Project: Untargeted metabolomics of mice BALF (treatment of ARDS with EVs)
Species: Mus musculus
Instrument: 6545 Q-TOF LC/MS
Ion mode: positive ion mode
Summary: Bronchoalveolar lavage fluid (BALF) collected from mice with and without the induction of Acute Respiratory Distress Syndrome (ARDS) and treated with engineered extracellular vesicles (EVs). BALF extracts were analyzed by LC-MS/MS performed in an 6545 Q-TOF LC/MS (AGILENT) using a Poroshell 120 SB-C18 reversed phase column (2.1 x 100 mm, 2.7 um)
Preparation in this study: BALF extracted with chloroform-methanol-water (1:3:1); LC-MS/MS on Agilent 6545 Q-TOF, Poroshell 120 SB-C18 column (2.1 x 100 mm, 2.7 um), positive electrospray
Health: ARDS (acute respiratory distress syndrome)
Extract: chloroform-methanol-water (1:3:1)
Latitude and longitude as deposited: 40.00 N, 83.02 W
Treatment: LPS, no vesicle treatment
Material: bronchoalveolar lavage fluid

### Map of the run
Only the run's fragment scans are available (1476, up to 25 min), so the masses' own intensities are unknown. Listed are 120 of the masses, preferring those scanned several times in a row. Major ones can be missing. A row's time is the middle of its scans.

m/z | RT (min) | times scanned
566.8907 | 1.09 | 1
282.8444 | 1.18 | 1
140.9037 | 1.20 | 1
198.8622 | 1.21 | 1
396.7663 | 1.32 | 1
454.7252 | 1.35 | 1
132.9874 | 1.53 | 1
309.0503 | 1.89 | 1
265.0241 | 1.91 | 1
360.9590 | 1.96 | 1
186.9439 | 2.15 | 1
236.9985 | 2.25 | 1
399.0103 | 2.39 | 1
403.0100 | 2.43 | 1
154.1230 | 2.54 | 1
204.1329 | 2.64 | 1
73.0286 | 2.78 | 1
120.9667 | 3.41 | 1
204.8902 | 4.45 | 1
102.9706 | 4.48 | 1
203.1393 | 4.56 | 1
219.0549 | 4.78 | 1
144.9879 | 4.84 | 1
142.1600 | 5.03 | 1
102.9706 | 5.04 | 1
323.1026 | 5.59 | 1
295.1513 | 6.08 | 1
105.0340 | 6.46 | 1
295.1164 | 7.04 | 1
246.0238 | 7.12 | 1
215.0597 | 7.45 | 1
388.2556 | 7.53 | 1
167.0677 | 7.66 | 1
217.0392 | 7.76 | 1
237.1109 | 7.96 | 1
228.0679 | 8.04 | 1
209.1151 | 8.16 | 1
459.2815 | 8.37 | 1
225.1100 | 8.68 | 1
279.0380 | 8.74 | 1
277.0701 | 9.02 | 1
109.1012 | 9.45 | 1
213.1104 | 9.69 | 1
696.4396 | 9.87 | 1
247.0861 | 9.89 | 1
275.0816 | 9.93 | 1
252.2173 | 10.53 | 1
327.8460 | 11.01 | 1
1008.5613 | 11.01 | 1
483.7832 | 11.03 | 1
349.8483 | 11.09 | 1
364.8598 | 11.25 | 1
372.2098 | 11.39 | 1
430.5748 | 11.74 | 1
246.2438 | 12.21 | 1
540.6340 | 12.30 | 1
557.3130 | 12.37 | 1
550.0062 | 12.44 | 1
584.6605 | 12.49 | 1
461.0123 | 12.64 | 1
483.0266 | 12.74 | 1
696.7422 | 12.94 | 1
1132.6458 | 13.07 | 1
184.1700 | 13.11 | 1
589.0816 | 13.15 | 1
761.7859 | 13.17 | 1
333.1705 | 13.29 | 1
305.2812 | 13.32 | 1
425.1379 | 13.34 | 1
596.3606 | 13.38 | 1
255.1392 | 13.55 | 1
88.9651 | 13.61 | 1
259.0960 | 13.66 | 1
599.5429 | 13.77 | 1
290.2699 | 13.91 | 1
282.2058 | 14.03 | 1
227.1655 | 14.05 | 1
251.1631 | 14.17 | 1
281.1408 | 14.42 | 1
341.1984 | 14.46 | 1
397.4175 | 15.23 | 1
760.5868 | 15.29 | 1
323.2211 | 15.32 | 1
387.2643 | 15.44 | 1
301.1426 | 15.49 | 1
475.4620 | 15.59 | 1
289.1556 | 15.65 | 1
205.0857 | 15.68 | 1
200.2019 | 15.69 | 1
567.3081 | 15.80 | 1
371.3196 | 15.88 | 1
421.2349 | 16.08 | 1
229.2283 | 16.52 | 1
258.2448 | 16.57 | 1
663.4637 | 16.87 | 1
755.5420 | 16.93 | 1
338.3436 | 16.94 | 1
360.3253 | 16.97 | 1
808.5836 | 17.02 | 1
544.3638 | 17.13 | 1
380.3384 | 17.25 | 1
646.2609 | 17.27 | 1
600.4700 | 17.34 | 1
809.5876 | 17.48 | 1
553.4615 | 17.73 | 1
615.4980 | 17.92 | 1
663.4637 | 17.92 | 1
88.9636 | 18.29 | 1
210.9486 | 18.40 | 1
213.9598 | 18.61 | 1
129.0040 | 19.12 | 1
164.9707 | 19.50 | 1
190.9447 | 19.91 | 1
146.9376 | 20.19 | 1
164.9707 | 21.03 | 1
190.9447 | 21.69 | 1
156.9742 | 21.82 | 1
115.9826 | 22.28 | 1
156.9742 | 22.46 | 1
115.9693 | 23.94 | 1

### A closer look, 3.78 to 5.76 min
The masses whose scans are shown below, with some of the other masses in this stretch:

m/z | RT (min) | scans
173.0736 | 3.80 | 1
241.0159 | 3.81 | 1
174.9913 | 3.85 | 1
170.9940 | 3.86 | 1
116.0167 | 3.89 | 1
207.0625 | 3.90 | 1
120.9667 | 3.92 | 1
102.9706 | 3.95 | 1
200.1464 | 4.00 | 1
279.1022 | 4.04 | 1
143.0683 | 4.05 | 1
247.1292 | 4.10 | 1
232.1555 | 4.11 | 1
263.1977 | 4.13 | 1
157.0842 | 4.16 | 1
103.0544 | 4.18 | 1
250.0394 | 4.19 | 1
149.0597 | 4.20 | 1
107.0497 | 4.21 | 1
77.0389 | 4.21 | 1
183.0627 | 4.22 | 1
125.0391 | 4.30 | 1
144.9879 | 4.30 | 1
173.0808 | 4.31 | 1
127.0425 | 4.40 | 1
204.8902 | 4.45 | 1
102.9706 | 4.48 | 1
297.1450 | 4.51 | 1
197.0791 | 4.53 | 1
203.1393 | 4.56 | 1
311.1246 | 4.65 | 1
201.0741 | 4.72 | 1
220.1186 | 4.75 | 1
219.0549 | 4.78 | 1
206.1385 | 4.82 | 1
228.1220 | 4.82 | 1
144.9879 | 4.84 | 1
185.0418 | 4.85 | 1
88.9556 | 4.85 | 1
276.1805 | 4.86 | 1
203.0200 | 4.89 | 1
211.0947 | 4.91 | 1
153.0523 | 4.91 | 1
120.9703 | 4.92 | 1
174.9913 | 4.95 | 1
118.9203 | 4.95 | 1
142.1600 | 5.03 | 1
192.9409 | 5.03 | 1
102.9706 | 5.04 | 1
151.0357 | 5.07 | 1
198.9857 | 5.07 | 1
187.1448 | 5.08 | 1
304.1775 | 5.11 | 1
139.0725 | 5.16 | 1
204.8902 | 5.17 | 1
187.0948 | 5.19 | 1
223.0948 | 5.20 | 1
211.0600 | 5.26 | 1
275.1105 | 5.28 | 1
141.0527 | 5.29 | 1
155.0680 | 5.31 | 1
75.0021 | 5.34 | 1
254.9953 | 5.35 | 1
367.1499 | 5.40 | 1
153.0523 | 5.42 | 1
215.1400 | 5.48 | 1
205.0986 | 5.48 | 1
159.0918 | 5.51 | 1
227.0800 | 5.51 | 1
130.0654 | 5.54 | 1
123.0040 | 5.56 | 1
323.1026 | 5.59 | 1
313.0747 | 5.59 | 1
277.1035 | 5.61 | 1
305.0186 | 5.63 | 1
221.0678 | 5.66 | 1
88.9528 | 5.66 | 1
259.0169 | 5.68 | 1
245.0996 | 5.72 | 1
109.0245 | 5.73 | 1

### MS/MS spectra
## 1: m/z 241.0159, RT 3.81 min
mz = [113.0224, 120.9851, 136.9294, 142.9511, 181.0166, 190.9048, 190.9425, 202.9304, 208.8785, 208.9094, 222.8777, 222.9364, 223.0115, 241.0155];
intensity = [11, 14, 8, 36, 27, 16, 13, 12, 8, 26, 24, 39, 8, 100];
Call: Likely inorganic or metal-containing ion. This scan alone may not settle the call. (p = 0.78)

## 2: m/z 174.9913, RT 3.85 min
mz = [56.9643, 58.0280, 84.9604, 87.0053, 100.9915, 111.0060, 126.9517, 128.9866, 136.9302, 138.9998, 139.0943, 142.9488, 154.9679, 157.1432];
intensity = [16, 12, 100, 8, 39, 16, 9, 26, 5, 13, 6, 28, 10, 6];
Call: Mass differences fit C2H2O3 to 100.9915.

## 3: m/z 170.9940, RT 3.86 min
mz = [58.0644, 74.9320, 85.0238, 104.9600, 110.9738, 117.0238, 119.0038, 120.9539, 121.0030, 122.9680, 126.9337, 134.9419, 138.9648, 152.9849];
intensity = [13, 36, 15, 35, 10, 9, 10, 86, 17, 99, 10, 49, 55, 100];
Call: Likely inorganic or metal-containing ion. (p = 0.80)

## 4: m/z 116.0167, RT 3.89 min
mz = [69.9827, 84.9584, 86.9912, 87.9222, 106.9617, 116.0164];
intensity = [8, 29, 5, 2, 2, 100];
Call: Best ion formula, uncertain: C4H6NOS+.

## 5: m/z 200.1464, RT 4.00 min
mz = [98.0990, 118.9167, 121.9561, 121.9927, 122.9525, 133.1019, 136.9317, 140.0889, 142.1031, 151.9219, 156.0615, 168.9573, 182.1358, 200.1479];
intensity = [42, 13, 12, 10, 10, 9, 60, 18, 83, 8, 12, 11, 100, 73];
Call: Mass differences fit H2O to 182.1358.

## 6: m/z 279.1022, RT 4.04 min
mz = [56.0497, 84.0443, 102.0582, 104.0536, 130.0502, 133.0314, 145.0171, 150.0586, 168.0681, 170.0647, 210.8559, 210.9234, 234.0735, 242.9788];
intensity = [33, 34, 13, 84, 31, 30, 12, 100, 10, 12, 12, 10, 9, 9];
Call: C10H18N2O5S, [M+H]+: gamma-Glutamylmethionine or an isomer (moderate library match). S(C)CCC(NC(=O)CCC(N)C(=O)O)C(=O)O.
Assigned peaks:
- 56.0497 C3H6N+
- 84.0443 C4H6NO+
- 104.0536 C4H10NS+
- 130.0502 C5H8NO3+
- 133.0314 C5H9O2S+
- 150.0586 C5H12NO2S+
- 168.0681 C5H14NO3S+
- 170.0647 C8H12NOS+

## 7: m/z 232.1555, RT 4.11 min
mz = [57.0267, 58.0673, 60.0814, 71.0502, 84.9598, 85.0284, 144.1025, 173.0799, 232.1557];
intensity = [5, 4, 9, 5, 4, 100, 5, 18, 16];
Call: CAR 4:0, C11H22NO4, [M]+ (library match).
Assigned peaks:
- 60.0814 C3H10N+
- 71.0502 C4H7O+
- 85.0284 C4H5O2+
- 144.1025 C7H14NO2+ (loss of C4H8O2)
- 173.0799 C8H13O4+ (loss of C3H9N)
- 232.1557 precursor

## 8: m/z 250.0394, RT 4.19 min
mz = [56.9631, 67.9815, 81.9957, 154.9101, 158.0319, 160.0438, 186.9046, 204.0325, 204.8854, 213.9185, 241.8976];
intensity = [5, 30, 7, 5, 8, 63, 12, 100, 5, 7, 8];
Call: Ranked ion formulas (unconfirmed): C8H12NO6S+ 0.25. Mass differences fit CH2O2 to 204.0325.

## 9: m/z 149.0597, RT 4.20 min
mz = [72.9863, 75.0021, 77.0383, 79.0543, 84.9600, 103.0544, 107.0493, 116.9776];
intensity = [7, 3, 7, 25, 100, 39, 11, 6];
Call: C9H9O2+; most likely C9H8O2 as [M+H]+. No structure assigned. Some main peaks are unassigned, so the spectrum may be mixed.

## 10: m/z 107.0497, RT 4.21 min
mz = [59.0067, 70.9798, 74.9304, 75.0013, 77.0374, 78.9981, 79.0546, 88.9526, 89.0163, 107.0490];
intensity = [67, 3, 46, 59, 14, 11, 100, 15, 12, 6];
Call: Best ion formula, uncertain: C7H7O+. Some main peaks are unassigned, so the spectrum may be mixed.

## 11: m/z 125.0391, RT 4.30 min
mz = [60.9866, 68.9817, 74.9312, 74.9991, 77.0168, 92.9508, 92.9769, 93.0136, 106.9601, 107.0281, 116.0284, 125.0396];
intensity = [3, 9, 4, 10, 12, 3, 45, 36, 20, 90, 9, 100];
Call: Likely aluminium adduct ion: AlC2H10O4+. (p = 0.79)

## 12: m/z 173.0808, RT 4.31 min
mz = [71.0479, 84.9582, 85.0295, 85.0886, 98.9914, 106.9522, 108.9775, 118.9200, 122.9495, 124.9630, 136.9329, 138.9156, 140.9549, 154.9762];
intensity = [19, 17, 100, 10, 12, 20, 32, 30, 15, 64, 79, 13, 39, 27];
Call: The ion is C8H13O4+. This scan alone may not settle the call. Some main peaks are unassigned, so the spectrum may be mixed.

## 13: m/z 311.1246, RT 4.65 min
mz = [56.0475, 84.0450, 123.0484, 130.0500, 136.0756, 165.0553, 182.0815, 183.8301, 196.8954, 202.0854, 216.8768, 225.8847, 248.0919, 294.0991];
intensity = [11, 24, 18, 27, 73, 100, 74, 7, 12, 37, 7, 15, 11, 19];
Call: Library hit: Glutamyltyrosine; C14H18N2O6; [M+H]+; NC(CCC(O)=NC(Cc1ccc(O)cc1)C(=O)O)C(=O)O.
Assigned peaks:
- 84.0450 C4H6NO+
- 130.0500 C5H8NO3+
- 136.0756 C8H10NO+ tyrosine immonium
- 165.0553 C9H9O3+ (*C(Cc1ccc(O)cc1)C(=O)O)
- 182.0815 C9H12NO3+
- 202.0854 C12H12NO2+
- 248.0919 C13H14NO4+ (loss of CH5NO2)
- 294.0991 C14H16NO6+ (loss of NH3)

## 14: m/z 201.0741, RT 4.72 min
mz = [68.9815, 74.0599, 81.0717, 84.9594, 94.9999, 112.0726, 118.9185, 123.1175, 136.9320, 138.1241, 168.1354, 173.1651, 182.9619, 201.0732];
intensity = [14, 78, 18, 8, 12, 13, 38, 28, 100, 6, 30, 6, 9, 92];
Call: No confident match or formula.

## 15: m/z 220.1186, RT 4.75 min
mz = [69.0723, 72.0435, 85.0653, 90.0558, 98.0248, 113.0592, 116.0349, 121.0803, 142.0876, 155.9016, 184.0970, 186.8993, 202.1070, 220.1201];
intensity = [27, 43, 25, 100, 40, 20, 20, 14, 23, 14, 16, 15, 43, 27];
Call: C9H17NO5, [M+H]+: pantothenic acid or an isomer (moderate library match). CC(C)(CO)C(O)C(=O)NCCC(=O)O.
Assigned peaks:
- 72.0435 C3H6NO+
- 85.0653 C5H9O+
- 90.0558 C3H8NO2+
- 98.0248 C4H4NO2+
- 113.0592 C6H9O2+
- 116.0349 C4H6NO3+
- 142.0876 C7H12NO2+ (loss of C2H6O3)
- 184.0970 C9H14NO3+ (loss of 2 H2O)
- 202.1070 C9H16NO4+ (loss of H2O)
- 220.1201 precursor

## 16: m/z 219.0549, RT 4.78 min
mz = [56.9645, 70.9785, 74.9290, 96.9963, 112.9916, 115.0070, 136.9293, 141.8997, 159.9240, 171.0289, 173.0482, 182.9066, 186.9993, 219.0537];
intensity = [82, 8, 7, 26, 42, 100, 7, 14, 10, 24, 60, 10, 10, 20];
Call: Likely calcium adduct ion: CaC7H15O5+. (p = 0.86)

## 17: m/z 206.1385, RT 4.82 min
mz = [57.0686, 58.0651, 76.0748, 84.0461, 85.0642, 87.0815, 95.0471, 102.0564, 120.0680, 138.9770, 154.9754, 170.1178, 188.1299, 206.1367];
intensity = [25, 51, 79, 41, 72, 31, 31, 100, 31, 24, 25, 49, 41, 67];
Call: Mass differences fit 2 H2O to 170.1178.

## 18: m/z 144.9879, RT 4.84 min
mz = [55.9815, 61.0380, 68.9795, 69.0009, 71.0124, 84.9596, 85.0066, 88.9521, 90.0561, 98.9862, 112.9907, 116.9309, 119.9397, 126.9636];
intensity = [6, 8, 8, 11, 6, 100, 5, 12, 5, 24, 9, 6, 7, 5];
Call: Likely inorganic or metal-containing ion. (p = 0.80)

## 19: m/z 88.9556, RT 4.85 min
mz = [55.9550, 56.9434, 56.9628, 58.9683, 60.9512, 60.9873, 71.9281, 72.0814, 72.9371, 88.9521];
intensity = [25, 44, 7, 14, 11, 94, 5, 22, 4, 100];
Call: Likely inorganic or metal-containing ion. (p = 0.80)

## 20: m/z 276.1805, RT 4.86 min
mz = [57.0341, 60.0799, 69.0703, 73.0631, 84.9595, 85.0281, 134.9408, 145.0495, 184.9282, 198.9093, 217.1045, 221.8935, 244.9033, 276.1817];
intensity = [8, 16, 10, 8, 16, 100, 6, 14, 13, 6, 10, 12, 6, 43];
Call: Lipid: CAR 6:0;O (C13H25NO5, [M+H]+).
Assigned peaks:
- 57.0341 C3H5O+
- 60.0799 C3H10N+
- 69.0703 C5H9+
- 85.0281 C4H5O2+
- 145.0495 C6H9O4+
- 276.1817 precursor

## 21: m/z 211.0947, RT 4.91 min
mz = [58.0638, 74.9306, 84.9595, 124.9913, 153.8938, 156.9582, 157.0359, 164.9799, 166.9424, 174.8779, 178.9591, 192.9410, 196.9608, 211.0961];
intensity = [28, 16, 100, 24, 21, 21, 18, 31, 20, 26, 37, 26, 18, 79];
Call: Best ion formula, uncertain: C9H16NaO4+. This ion alone may not settle the call. Some main peaks are unassigned, so the spectrum may be mixed.

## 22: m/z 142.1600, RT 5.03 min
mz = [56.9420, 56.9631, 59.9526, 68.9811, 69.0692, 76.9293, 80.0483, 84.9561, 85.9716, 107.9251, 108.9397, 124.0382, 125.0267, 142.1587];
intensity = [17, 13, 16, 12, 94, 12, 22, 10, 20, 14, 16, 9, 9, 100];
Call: Best ion formula, uncertain: C9H20N+.

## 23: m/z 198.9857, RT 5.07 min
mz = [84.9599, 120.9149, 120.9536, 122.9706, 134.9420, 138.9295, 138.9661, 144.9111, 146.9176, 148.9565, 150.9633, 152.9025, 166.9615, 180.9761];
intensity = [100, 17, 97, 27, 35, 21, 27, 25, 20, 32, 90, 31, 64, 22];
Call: Likely inorganic or metal-containing ion. This scan alone may not settle the call. (p = 0.78)

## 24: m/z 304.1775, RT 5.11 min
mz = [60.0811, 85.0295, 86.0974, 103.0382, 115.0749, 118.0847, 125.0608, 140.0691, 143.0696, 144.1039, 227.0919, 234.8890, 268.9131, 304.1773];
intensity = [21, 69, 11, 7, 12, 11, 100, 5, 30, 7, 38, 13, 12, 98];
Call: Level 3: CAR 7:1;O2 | C14H25NO6 | [M+H]+.
Assigned peaks:
- 60.0811 C3H10N+
- 85.0295 C4H5O2+
- 86.0974 C5H12N+
- 103.0382 C4H7O3+
- 115.0749 C6H11O2+
- 125.0608 C7H9O2+
- 143.0696 C7H11O3+
- 227.0919 C11H15O5+
- 304.1773 precursor

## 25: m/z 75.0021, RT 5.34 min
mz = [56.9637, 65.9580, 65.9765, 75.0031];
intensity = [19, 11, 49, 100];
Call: Best ion formula, uncertain: CH3N2S+. This ion alone may not settle the call.

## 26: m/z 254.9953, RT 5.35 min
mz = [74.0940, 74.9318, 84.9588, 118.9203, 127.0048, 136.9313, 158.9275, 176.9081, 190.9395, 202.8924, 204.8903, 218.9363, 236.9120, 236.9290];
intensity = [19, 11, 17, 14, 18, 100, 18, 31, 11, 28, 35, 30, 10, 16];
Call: Mass differences fit C6H12O6 to 74.9318.

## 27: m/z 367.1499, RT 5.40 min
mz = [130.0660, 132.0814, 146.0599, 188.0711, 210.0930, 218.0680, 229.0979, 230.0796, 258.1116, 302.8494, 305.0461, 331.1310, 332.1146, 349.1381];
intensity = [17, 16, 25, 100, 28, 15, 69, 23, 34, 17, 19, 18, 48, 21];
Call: C17H23N2O7+; most likely C17H22N2O7 as [M+H]+. No structure assigned. (p = 0.76).
Ranked candidates for C17H22N2O7 [M+H]+:
- 21% 1-beta-D-Glucopyranosyl-L-tryptophan, NC(Cc1cn(C2OC(CO)C(O)C(O)C2O)c2ccccc12)C(=O)O
- 79% other
Assigned peaks:
- 130.0660 C9H8N+
- 132.0814 C9H10N+
- 146.0599 C9H8NO+
- 188.0711 C11H10NO2+
- 210.0930 C14H12NO+
- 229.0979 C13H13N2O2+
- 258.1116 C15H16NO3+
- 331.1310 C17H19N2O5+ (loss of 2 H2O)
- 332.1146 C17H18NO6+ (loss of H2O + NH3)
- 349.1381 C17H21N2O6+ (loss of H2O)

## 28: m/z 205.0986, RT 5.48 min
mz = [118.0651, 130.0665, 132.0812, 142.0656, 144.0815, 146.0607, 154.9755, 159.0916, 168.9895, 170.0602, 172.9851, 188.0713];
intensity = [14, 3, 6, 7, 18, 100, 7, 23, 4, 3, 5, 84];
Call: C11H12N2O2, seen as [M+H]+. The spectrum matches Tryptophan, c1ccc2c(CC(N)C(=O)O)c[nH]c2c1 (MSI level 2). Could also be O=C(O)CNCc1c[nH]c2ccccc12.
Assigned peaks:
- 118.0651 C8H8N+ (loss of C3H5NO2)
- 130.0665 C9H8N+ (loss of C2H5NO2)
- 132.0812 C9H10N+ (loss of C2H3NO2)
- 142.0656 C10H8N+ (loss of CH5NO2)
- 144.0815 C10H10N+ (loss of CH3NO2)
- 146.0607 C9H8NO+ (loss of C2H5NO)
- 159.0916 C10H11N2+ (loss of CH2O2)
- 170.0602 C11H8NO+ (loss of H2O + NH3)
- 188.0713 C11H10NO2+ (loss of NH3)

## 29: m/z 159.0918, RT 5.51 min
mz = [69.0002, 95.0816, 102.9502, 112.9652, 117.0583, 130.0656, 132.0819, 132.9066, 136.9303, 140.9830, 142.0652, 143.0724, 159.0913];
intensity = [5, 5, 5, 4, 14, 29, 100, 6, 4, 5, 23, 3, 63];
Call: C10H11N2+; most likely C10H10N2 as [M+H]+. No structure assigned. (p = 0.78).
Ranked candidates for C10H10N2 [M+H]+:
- 14% 1,2,3,4-tetrahydropyrrolo[2,3-b]indole, c1ccc2c3c([nH]c2c1)NCC3
- 86% other
Assigned peaks:
- 130.0656 C9H8N+ (loss of CH3N)
- 132.0819 C9H10N+ (loss of HCN)
- 142.0652 C10H8N+ (loss of NH3)
- 159.0913 precursor

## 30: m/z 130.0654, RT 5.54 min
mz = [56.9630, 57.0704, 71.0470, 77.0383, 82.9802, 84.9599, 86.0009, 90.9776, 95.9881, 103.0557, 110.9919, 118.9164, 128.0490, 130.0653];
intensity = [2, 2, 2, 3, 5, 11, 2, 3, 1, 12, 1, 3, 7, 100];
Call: The ion is C9H8N+.

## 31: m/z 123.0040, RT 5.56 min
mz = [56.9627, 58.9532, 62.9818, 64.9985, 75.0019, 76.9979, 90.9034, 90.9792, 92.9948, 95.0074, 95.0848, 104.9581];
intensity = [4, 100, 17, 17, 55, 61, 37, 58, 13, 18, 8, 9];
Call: Mass differences fit CH2O2 to 76.9979, C2H4O2 to 62.9818.

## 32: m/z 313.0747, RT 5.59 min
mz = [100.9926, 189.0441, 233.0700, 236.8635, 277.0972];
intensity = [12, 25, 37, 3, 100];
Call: Ranked ion formulas (unconfirmed): C17H14ClN2O2+ 0.43. Mass differences fit HCl to 277.0972.

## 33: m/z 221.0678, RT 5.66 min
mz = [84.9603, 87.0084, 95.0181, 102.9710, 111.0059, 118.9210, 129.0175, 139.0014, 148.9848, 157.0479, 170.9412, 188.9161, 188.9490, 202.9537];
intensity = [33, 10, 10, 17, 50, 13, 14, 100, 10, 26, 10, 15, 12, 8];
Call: Best ion formula, uncertain: C8H13O7+. Some main peaks are unassigned, so the spectrum may be mixed.

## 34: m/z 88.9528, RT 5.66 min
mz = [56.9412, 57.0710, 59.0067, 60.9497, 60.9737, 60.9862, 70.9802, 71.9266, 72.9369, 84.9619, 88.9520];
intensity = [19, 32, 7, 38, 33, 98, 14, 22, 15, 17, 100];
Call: Likely inorganic or metal-containing ion. (p = 0.80)

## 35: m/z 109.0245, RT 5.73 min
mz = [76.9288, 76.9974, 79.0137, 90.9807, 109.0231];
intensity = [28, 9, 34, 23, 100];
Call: Mass differences fit CH2O to 79.0137, CH4O to 76.9974.

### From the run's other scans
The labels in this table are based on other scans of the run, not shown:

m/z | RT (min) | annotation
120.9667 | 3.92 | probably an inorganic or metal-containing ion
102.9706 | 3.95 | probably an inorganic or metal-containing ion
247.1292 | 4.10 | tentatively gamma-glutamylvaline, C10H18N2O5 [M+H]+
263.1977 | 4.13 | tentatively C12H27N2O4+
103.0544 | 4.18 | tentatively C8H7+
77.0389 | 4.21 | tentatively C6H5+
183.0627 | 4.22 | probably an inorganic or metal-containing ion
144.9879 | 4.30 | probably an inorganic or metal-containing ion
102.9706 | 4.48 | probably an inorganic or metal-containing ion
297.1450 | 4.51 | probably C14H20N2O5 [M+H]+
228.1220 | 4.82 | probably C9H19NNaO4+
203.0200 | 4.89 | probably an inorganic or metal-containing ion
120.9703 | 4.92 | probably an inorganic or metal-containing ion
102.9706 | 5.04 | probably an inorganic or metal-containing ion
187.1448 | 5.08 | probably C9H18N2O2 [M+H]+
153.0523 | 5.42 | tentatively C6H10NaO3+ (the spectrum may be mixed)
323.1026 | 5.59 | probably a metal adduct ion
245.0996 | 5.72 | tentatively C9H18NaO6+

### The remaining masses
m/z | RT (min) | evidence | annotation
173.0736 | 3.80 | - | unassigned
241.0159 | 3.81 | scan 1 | probably an inorganic or metal-containing ion
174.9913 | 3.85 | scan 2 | unassigned
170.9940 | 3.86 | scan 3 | probably an inorganic or metal-containing ion
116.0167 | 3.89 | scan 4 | tentatively C4H6NOS+
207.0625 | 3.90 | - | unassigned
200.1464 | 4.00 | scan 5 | unassigned
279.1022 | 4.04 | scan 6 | tentatively gamma-Glutamylmethionine or an isomer, C10H18N2O5S [M+H]+
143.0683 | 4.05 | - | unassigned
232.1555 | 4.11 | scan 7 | putatively CAR 4:0, C11H22NO4 [M]+
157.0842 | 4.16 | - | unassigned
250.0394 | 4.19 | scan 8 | unassigned
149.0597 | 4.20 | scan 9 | probably C9H8O2 [M+H]+ (the spectrum may be mixed)
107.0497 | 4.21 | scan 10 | tentatively C7H7O+ (the spectrum may be mixed)
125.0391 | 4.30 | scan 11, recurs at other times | probably an aluminium adduct ion (perhaps background, or a peak's tail)
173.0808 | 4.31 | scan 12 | probably C8H13O4+ (the spectrum may be mixed)
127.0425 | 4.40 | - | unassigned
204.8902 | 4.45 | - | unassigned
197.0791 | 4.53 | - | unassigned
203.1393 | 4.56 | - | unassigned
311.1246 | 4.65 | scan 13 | putatively Glutamyltyrosine, C14H18N2O6 [M+H]+
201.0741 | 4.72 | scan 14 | unassigned
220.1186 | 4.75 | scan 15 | tentatively pantothenic acid or an isomer, C9H17NO5 [M+H]+
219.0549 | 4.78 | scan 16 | probably a calcium adduct ion
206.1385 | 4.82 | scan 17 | unassigned
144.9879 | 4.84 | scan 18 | probably an inorganic or metal-containing ion
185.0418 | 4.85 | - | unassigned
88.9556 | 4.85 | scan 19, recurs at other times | probably an inorganic or metal-containing ion (perhaps background, or a peak's tail)
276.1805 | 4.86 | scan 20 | CAR 6:0;O, C13H25NO5 [M+H]+
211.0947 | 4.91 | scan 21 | tentatively C9H16NaO4+ (the spectrum may be mixed)
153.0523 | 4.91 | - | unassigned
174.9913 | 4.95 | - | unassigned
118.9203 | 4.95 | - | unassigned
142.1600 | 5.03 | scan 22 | tentatively C9H20N+
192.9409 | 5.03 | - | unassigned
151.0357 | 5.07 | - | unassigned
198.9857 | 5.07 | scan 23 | probably an inorganic or metal-containing ion
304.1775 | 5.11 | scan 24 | CAR 7:1;O2, C14H25NO6 [M+H]+
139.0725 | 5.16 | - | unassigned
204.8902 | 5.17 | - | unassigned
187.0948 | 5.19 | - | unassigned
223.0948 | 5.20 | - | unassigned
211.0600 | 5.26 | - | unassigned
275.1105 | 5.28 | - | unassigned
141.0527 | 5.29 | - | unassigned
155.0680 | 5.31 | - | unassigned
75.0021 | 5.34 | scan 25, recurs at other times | tentatively CH3N2S+ (perhaps background, or a peak's tail)
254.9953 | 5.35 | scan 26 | unassigned
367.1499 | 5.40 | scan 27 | probably C17H22N2O7 [M+H]+
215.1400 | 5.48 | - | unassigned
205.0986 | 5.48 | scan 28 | putatively Tryptophan or an isomer, C11H12N2O2 [M+H]+
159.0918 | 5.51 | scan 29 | probably C10H10N2 [M+H]+
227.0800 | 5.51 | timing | probably [M+Na]+ of the molecule that gives 205.0986 (putatively Tryptophan or an isomer)
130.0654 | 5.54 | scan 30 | probably C9H8N+
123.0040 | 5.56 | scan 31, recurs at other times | unassigned (perhaps background, or a peak's tail)
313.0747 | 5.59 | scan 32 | unassigned
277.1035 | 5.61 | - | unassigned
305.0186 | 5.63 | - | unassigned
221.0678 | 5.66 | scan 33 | tentatively C8H13O7+ (the spectrum may be mixed)
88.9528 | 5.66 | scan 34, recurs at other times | probably an inorganic or metal-containing ion (perhaps background, or a peak's tail)
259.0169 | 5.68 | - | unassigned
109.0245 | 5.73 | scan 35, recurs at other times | unassigned (perhaps background, or a peak's tail)

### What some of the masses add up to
- At 5.48 min, 2 masses probably come from one molecule, putatively Tryptophan or an isomer (C11H12N2O2): 205.0986 [M+H]+ and 227.0800 [M+Na]+.